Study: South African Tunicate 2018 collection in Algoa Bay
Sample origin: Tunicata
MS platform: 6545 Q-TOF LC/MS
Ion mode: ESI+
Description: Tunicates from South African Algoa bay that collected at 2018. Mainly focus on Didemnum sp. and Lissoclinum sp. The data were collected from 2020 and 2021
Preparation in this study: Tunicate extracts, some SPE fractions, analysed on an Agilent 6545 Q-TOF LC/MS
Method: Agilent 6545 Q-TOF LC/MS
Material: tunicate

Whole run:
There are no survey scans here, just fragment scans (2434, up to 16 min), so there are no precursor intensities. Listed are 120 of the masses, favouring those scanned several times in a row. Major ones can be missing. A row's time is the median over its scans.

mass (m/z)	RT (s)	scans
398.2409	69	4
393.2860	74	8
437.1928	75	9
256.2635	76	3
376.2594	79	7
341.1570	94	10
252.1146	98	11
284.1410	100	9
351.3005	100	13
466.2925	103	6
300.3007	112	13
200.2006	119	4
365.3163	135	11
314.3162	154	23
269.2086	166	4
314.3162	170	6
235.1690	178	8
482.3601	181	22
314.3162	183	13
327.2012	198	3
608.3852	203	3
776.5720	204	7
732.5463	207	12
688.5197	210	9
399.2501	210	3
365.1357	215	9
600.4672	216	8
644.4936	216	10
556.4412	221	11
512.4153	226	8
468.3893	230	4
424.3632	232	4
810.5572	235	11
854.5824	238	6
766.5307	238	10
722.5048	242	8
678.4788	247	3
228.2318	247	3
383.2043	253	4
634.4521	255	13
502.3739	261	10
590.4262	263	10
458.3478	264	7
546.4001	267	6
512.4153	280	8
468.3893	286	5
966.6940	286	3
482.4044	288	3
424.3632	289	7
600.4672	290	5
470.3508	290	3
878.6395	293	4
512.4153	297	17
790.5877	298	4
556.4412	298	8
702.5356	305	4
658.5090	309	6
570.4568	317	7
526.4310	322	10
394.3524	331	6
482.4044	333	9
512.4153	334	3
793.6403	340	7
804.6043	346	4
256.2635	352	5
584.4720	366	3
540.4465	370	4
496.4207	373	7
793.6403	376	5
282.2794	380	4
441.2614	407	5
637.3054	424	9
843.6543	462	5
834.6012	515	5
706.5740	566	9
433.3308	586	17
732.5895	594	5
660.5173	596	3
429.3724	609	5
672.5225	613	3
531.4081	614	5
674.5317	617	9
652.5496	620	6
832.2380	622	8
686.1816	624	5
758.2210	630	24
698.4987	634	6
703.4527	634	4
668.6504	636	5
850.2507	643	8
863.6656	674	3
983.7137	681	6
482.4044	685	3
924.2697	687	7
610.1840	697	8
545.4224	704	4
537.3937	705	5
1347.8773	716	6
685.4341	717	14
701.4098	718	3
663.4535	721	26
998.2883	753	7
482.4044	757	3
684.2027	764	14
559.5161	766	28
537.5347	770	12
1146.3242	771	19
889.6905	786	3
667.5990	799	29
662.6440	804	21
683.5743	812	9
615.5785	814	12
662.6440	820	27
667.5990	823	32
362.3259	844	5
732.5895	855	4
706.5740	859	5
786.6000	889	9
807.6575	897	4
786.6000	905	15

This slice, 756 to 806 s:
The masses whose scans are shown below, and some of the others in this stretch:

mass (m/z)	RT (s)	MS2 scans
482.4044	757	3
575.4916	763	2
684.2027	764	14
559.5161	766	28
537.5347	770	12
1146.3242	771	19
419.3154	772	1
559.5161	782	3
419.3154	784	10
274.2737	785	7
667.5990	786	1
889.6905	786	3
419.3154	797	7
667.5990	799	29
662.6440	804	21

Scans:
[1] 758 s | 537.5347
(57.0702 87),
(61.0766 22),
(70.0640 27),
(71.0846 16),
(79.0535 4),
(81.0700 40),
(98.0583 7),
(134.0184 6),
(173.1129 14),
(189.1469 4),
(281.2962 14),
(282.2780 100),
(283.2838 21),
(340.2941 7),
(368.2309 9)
Likely formula C34H68N2O2 ([M+H]+, ion C34H69N2O2+). Estimated probability 0.96.
Chance of each structure for C34H68N2O2 [M+H]+:
  N-[2-(hexadecanoylamino)ethyl]hexadecanamide, CCCCCCCCCCCCCCCC(=O)NCCNC(=O)CCCCCCCCCCCCCCC, p=46%
  not listed, p=54%

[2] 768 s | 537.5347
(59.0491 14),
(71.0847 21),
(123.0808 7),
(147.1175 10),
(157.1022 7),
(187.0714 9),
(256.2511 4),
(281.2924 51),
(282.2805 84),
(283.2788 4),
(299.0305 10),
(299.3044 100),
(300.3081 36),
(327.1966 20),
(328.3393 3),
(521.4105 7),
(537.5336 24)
[M+H]+ of C34H68N2O2; a weak lead is N-[2-(hexadecanoylamino)ethyl]hexadecanamide, CCCCCCCCCCCCCCCC(=O)NCCNC(=O)CCCCCCCCCCCCCCC or something close to it. Estimated probability 0.65. Class: Fatty Acyls.

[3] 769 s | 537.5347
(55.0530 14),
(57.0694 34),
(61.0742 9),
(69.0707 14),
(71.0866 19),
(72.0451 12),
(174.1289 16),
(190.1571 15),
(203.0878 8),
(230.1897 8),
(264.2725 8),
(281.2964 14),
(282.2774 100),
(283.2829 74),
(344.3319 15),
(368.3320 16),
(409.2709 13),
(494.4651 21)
Tentative composition C34H69N2O2+. This scan alone may not settle the call.

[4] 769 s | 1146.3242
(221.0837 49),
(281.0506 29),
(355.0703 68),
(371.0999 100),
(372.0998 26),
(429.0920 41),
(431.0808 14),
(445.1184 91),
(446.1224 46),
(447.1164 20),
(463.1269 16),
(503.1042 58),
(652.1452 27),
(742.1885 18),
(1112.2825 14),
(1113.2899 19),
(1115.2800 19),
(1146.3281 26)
Losses from the precursor: CH5N to 1115.2800.

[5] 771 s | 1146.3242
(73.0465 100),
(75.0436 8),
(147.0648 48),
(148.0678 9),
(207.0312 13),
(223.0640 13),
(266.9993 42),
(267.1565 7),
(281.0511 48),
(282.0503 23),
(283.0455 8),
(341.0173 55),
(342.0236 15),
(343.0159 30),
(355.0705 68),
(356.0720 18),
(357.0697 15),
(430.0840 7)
Fragments with one fitting formula: 75.0436 C3H7O2+.

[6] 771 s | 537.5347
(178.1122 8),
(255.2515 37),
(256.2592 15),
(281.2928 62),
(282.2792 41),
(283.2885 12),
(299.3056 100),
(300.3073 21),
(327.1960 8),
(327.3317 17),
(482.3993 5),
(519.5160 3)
The ion is C34H69N2O2+. This scan alone may not settle the call.

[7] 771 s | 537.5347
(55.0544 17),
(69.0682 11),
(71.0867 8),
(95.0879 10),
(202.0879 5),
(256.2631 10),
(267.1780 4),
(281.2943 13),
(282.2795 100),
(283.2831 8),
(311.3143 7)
The ion is C34H69N2O2+. Estimated probability 0.99.
Chance of each structure for C34H68N2O2 [M+H]+:
  N-[2-(hexadecanoylamino)ethyl]hexadecanamide, CCCCCCCCCCCCCCCC(=O)NCCNC(=O)CCCCCCCCCCCCCCC, p=37%
  2-hexyl-N-[2-(2-hexyldecanoylamino)ethyl]decanamide, CCCCCCCCC(CCCCCC)C(=O)NCCNC(=O)C(CCCCCC)CCCCCCCC, p=6%
  not listed, p=57%

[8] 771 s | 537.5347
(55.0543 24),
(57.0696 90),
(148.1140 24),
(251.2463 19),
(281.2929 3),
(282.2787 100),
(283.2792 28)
The ion is C34H69N2O2+. Estimated probability 1.00.

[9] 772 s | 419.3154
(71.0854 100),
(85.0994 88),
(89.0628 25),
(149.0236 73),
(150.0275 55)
Likely formula C26H42O4 ([M+H]+, ion C26H43O4+). Estimated probability 0.85. Class: Benzene and substituted derivatives.

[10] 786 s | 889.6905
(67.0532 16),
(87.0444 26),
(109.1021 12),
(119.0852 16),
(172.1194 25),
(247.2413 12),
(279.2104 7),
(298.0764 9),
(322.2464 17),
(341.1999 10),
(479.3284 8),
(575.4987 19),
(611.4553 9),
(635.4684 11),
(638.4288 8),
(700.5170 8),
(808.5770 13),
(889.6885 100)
Fragments with one fitting formula: 119.0852 C9H11+, 87.0444 C4H7O2+.

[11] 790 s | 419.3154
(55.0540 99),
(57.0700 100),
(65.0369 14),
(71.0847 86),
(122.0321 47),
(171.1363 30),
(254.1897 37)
[M+H]+ of C26H42O4; a weak lead is Diisononyl phthalate, CC(C)CCCCCCOC(=O)c1ccccc1C(=O)OCCCCCCC(C)C or something close to it. Estimated probability 0.56.

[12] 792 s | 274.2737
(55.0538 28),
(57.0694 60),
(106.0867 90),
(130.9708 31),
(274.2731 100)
The ion is C16H36NO2+. Estimated probability 1.00.
Chance of each structure:
  Methyl pentadecanoate, CCCCCCCCCCCCCCC(=O)OC as [M+NH4]+, p=25%
  Lauryldiethanolamine, CCCCCCCCCCCCN(CCO)CCO as [M+H]+, p=8%
  Dodecyl butyrate, CCCCCCCCCCCCOC(=O)CCC as [M+NH4]+, p=7%
  not listed, p=60%

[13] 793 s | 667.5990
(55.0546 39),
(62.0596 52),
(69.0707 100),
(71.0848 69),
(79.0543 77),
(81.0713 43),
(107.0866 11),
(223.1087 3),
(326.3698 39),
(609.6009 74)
Fragments with one fitting formula: 79.0543 C6H7+, 71.0848 C5H11+, 69.0707 C5H9+, 62.0596 C2H8NO+, 55.0546 C4H7+.

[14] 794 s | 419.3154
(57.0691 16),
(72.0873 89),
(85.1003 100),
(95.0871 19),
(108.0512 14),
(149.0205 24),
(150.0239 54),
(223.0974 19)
[M+H]+ of C26H42O4; a weak lead is Diisononyl phthalate, CC(C)CCCCCCOC(=O)c1ccccc1C(=O)OCCCCCCC(C)C or something close to it. Much of the strong signal is not assigned to this ion.

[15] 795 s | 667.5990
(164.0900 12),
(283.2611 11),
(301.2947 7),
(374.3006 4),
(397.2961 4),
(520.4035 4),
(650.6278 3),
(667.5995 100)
Tentative composition C43H80NaO3+. This ion alone may not settle the call.

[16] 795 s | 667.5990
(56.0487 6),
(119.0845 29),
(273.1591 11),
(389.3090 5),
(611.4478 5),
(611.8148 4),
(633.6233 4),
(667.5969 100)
Tentative composition C43H80NaO3+. This ion alone may not settle the call.

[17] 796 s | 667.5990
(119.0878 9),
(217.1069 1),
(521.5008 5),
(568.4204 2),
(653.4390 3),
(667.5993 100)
Tentative composition C43H80NaO3+. This ion alone may not settle the call.

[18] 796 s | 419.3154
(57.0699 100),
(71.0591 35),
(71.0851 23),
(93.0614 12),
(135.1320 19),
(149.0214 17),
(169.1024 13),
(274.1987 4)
Likely formula C26H42O4 ([M+H]+, ion C26H43O4+). Estimated probability 0.88. Class: Benzene and substituted derivatives. This scan alone may not settle the call.
Chance of each structure for C26H42O4 [M+H]+:
  Bis(3,5,5-trimethylhexyl) phthalate, CC(CCOC(=O)c1ccccc1C(=O)OCCC(C)CC(C)(C)C)CC(C)(C)C, p=12%
  Diisononyl phthalate, CC(C)CCCCCCOC(=O)c1ccccc1C(=O)OCCCCCCC(C)C, p=11%
  CC(C)CCCCCCCOC(=O)c1ccccc1C(=O)OCCCCCC(C)C, p=3%
  not listed, p=74%

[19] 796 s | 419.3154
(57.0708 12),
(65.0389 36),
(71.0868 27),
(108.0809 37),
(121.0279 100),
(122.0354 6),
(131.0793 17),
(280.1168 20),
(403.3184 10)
[M+H]+ of C26H42O4; a weak lead is Diisononyl phthalate, CC(C)CCCCCCOC(=O)c1ccccc1C(=O)OCCCCCCC(C)C or something close to it. Estimated probability 0.56. Class: Benzene and substituted derivatives.

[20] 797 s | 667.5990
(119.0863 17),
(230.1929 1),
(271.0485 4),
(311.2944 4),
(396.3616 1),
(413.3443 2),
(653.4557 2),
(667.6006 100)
Tentative composition C43H80NaO3+. This ion alone may not settle the call. Estimated probability 0.77.

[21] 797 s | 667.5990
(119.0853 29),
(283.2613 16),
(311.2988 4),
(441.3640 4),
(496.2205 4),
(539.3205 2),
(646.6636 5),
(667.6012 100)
Tentative composition C43H80NaO3+. This ion alone may not settle the call.

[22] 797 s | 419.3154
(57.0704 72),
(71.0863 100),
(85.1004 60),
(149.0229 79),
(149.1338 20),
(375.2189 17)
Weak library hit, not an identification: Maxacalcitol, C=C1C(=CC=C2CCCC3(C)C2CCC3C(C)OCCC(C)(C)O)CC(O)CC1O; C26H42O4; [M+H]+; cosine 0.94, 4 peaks. Tentative formulas, best first: C26H43O4+ 0.85. If right, neutral C26H42O4, [M+H]+. Fragments with one fitting formula: 85.1004 C6H13+, 71.0863 C5H11+, 57.0704 C4H9+.

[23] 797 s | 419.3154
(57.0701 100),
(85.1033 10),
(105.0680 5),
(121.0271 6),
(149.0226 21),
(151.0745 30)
Likely formula C26H42O4 ([M+H]+, ion C26H43O4+). Estimated probability 0.93. Class: Benzene and substituted derivatives.
Chance of each structure for C26H42O4 [M+H]+:
  Diisononyl phthalate, CC(C)CCCCCCOC(=O)c1ccccc1C(=O)OCCCCCCC(C)C, p=25%
  Bis(3,5,5-trimethylhexyl) phthalate, CC(CCOC(=O)c1ccccc1C(=O)OCCC(C)CC(C)(C)C)CC(C)(C)C, p=9%
  CC(C)CCCCCCCCOC(=O)c1ccccc1C(=O)OCCCCC(C)C, p=9%
  CC(C)CCCCCCCOC(=O)c1ccccc1C(=O)OCCCCCC(C)C, p=7%
  Octyl decyl phthalate, CCCCCCCCCCOC(=O)c1ccccc1C(=O)OCCCCCCCC, p=5%
  not listed, p=45%

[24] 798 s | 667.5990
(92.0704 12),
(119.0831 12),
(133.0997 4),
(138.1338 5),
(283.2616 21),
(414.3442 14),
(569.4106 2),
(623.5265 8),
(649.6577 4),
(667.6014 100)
Tentative composition C43H80NaO3+. This ion alone may not settle the call. Estimated probability 0.77.

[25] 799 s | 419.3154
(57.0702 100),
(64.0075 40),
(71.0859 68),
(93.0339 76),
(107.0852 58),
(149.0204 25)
Likely formula C26H42O4 ([M+H]+, ion C26H43O4+). Estimated probability 0.90. Class: Benzene and substituted derivatives.
Chance of each structure for C26H42O4 [M+H]+:
  Bis(3,5,5-trimethylhexyl) phthalate, CC(CCOC(=O)c1ccccc1C(=O)OCCC(C)CC(C)(C)C)CC(C)(C)C, p=13%
  Diisononyl phthalate, CC(C)CCCCCCOC(=O)c1ccccc1C(=O)OCCCCCCC(C)C, p=12%
  CC(C)CCCCCCCOC(=O)c1ccccc1C(=O)OCCCCCC(C)C, p=4%
  not listed, p=71%

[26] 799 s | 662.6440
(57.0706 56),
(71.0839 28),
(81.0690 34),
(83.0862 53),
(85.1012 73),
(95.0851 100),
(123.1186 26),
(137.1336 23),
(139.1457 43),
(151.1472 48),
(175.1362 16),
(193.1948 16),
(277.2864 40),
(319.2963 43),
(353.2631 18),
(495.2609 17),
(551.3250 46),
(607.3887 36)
Tentative composition C43H84NO3+. This scan alone may not settle the call. Estimated probability 0.77.

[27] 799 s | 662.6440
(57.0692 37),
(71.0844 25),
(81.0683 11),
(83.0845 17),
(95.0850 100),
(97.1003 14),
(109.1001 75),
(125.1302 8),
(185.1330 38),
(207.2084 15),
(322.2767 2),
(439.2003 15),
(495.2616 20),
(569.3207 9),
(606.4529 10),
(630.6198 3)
Tentative composition C43H84NO3+. This scan alone may not settle the call. Estimated probability 0.77.

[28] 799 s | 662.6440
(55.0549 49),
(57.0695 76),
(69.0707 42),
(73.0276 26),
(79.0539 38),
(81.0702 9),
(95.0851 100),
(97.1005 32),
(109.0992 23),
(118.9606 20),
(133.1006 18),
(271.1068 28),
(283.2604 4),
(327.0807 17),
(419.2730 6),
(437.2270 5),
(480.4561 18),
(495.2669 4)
Tentative composition C43H84NO3+. This scan alone may not settle the call. Estimated probability 0.77.

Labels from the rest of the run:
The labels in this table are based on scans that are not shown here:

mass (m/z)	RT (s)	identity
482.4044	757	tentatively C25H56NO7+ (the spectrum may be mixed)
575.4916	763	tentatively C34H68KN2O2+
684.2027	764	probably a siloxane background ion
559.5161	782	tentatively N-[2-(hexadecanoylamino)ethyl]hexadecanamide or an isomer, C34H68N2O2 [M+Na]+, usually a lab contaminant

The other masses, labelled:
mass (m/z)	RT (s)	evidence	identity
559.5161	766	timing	probably [M+Na]+ of the molecule that gives 537.5347 (tentatively N-[2-(hexadecanoylamino)ethyl]hexadecanamide or an isomer), usually a lab contaminant
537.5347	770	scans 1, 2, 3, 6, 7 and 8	tentatively N-[2-(hexadecanoylamino)ethyl]hexadecanamide or an isomer, C34H68N2O2 [M+H]+, usually a lab contaminant
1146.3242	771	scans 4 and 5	not assigned
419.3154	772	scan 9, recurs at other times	probably C26H42O4 [M+H]+ (perhaps background, or a peak's tail)
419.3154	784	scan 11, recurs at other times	tentatively Diisononyl phthalate or an isomer, C26H42O4 [M+H]+, usually a lab contaminant (perhaps background, or a peak's tail)
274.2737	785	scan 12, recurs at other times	C16H36NO2+ (perhaps background, or a peak's tail)
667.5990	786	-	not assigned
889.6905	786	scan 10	not assigned
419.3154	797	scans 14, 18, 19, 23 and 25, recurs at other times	tentatively Diisononyl phthalate or an isomer, C26H42O4 [M+H]+ (the spectrum may be mixed), usually a lab contaminant (perhaps background, or a peak's tail)
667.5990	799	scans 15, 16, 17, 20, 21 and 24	tentatively C43H80NaO3+
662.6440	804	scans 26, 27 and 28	tentatively C43H84NO3+

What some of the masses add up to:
- At 770 s, 2 masses probably come from one molecule, tentatively N-[2-(hexadecanoylamino)ethyl]hexadecanamide or an isomer (C34H68N2O2), usually a lab contaminant: 537.5347 [M+H]+ and 559.5161 [M+Na]+.